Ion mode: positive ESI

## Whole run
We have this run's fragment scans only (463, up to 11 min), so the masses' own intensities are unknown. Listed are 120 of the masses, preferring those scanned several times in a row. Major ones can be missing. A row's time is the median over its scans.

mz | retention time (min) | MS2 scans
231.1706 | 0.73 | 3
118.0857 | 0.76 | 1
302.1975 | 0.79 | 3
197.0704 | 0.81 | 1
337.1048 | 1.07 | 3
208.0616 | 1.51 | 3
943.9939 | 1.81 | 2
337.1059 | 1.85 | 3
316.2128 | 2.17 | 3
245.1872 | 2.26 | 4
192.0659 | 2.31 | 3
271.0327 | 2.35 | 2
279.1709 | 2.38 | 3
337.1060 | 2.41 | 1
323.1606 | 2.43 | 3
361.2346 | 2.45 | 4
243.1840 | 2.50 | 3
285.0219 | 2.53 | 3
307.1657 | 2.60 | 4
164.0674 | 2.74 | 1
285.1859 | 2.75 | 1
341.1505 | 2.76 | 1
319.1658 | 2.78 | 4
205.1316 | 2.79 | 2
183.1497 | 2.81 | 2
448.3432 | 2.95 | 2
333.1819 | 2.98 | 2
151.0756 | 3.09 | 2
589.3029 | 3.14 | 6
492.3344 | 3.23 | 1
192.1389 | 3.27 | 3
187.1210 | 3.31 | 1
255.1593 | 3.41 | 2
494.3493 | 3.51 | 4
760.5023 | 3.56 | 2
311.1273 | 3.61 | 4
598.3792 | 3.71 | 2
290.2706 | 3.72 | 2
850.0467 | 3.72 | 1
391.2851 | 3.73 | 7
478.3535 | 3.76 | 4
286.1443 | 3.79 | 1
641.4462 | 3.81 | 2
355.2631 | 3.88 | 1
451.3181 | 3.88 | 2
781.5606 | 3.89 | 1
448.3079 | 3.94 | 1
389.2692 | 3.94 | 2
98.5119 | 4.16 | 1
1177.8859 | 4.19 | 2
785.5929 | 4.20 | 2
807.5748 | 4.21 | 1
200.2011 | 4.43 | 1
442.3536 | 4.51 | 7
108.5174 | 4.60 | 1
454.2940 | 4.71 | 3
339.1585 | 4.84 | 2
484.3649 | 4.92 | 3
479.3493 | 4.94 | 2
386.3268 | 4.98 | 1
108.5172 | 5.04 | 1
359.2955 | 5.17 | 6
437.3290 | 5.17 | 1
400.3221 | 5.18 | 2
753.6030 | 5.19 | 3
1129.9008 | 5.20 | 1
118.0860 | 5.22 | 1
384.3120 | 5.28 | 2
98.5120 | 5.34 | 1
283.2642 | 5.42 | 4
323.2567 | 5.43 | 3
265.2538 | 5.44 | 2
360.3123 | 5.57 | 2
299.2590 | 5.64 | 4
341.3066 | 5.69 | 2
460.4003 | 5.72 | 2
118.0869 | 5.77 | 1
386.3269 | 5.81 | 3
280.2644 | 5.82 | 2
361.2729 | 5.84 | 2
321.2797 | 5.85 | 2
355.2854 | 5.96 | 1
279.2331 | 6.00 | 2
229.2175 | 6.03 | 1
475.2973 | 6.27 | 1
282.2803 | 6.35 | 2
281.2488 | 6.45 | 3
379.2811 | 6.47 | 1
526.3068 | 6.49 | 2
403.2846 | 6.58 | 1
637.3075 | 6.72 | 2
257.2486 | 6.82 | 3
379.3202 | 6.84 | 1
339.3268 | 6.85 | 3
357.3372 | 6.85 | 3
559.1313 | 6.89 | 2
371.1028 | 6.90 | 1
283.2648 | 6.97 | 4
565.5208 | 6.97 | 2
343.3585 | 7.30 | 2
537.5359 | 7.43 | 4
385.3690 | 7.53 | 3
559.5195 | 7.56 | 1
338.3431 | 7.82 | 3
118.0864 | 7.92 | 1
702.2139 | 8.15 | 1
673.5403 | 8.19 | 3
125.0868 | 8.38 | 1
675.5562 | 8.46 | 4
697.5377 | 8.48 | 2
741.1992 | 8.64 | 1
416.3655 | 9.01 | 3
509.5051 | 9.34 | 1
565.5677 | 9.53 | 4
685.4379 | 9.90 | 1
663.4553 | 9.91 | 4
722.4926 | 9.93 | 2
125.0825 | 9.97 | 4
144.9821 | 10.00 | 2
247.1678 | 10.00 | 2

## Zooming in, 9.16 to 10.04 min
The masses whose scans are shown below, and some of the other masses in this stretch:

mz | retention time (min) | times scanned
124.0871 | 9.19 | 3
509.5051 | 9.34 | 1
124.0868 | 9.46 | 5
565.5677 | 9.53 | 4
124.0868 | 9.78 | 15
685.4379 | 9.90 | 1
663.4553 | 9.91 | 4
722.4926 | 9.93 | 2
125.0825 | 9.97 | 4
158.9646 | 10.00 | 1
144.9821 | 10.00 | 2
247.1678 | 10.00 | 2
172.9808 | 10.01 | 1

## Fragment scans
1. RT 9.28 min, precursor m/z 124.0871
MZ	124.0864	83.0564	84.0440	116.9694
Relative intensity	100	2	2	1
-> Tentative composition C6H10N3+.

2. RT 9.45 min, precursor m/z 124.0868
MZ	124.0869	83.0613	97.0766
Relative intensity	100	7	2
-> Ion formula C6H10N3+; adduct and structure open. This scan alone may not settle the call. (p = 0.98).
Fragment ions:
  124.0869 C6H10N3+ precursor
  97.0766 C5H9N2+
  83.0613 C4H7N2+

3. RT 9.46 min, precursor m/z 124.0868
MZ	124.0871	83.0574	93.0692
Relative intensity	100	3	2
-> Tentative composition C6H10N3+. This scan alone may not settle the call.

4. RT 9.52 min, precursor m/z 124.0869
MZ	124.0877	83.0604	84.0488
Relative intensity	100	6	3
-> Ion formula C6H10N3+; adduct and structure open. (p = 0.98). Class: Diazines. This scan alone may not settle the call.
Fragment ions:
  124.0877 C6H10N3+ precursor
  83.0604 C4H7N2+

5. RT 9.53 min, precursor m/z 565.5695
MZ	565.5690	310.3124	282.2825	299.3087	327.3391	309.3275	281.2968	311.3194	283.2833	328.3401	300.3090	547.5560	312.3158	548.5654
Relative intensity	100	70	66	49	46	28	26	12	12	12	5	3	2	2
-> Tentative composition C36H73N2O2+. The call may need more than this one scan.

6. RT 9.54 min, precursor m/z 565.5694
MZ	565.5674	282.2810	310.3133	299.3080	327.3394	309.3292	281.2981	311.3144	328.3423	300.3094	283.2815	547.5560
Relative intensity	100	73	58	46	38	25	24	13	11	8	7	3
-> Tentative composition C36H73N2O2+. The call may need more than this one scan.

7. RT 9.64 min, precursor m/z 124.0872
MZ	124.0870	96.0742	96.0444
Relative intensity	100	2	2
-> Ion formula C6H10N3+; adduct and structure open. This scan alone may not settle the call.

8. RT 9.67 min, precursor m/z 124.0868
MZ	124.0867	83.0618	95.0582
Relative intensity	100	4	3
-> Ion formula C6H10N3+; adduct and structure open. This scan alone may not settle the call.

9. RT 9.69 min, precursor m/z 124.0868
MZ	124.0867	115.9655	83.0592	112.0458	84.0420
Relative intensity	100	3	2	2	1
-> Tentative composition C6H10N3+.

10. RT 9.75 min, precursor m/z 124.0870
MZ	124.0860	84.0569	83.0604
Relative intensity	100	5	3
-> Ion formula C6H10N3+; adduct and structure open. This scan alone may not settle the call.

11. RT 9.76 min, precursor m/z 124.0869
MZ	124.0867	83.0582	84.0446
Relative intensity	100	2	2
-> Ion formula C6H10N3+; adduct and structure open. This scan alone may not settle the call.

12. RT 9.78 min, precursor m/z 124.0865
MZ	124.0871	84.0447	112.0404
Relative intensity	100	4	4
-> Tentative composition C6H10N3+. This scan alone may not settle the call.

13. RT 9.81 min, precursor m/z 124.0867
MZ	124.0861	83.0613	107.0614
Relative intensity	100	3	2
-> Ion formula C6H10N3+; adduct and structure open. This scan alone may not settle the call. (p = 0.97).
Fragment ions:
  124.0861 C6H10N3+ precursor
  107.0614 C6H7N2+
  83.0613 C4H7N2+

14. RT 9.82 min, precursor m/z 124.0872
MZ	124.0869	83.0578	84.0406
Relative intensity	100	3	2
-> Ion formula C6H10N3+; adduct and structure open. This scan alone may not settle the call.

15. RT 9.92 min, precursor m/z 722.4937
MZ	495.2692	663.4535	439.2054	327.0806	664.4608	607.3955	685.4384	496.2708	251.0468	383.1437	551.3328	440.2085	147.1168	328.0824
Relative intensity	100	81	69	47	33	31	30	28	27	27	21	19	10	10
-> Tentative composition C44H69NO5P+.

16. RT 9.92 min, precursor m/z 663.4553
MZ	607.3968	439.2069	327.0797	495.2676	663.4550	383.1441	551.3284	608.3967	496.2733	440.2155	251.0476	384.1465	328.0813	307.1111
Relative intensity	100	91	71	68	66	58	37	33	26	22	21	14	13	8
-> [M+H]+ of C42H63O4P, probably Tris(2,4-di-tert-butylphenyl)phosphate, CC(C)(C)c1ccc(OP(=O)(Oc2ccc(C(C)(C)C)cc2C(C)(C)C)Oc2ccc(C(C)(C)C)cc2C(C)(C)C)c(C(C)(C)C)c1.

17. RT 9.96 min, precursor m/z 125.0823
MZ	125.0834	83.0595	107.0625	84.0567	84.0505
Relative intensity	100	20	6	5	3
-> Likely formula C5H8N4 ([M+H]+, ion C5H9N4+). This scan alone may not settle the call. (p = 0.87).
Fragment ions:
  125.0834 C5H9N4+ precursor
  83.0595 C4H7N2+
Structure candidates for C5H8N4 [M+H]+, most likely first:
  0.06 5,6-dimethyl-1,2,4-triazin-3-amine, Cc1nnc(N)nc1C
  0.05 4,6-dimethyl-1,3,5-triazin-2-amine, Cc1nc(C)nc(N)n1
  0.89 something else

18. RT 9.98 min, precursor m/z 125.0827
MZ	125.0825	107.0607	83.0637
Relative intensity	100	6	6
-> Tentative composition C5H9N4+. This scan alone may not settle the call.

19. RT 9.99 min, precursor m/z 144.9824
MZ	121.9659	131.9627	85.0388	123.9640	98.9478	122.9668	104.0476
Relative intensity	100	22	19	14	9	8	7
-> Tentative composition C2H7ClO3P+. This scan alone may not settle the call. Some main peaks are unassigned, so the spectrum may be mixed.

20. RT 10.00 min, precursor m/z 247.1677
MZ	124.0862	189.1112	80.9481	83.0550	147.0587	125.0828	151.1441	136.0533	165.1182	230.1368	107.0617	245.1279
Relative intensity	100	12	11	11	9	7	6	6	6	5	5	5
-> Tentative composition C12H19N6+. This scan alone may not settle the call. (p = 0.86).
Fragment ions:
  125.0828 C5H9N4+
  124.0862 C6H10N3+

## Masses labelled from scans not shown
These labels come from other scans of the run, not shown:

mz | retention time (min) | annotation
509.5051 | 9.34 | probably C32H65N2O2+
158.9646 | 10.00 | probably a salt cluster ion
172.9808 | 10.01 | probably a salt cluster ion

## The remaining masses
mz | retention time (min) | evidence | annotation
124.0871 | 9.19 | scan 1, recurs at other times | tentatively C6H10N3+ (perhaps background, or a peak's tail)
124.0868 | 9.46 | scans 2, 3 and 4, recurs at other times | probably C6H10N3+ (perhaps background, or a peak's tail)
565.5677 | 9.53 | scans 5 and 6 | tentatively C36H73N2O2+
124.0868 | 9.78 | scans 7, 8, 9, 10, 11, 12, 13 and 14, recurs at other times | probably C6H10N3+ (perhaps background, or a peak's tail)
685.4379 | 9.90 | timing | probably [M+Na]+ of the molecule that gives 663.4553 (likely Tris(2,4-di-tert-butylphenyl)phosphate), usually a lab contaminant
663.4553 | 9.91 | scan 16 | likely Tris(2,4-di-tert-butylphenyl)phosphate, C42H63O4P [M+H]+, usually a lab contaminant
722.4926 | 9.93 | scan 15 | tentatively C44H69NO5P+
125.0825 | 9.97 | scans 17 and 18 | probably C5H8N4 [M+H]+
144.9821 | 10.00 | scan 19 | tentatively C2H7ClO3P+ (the spectrum may be mixed)
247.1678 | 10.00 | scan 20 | tentatively C12H19N6+

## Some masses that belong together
- At 9.91 min, 2 masses probably come from one molecule, likely Tris(2,4-di-tert-butylphenyl)phosphate (C42H63O4P), usually a lab contaminant: 663.4553 [M+H]+ and 685.4379 [M+Na]+.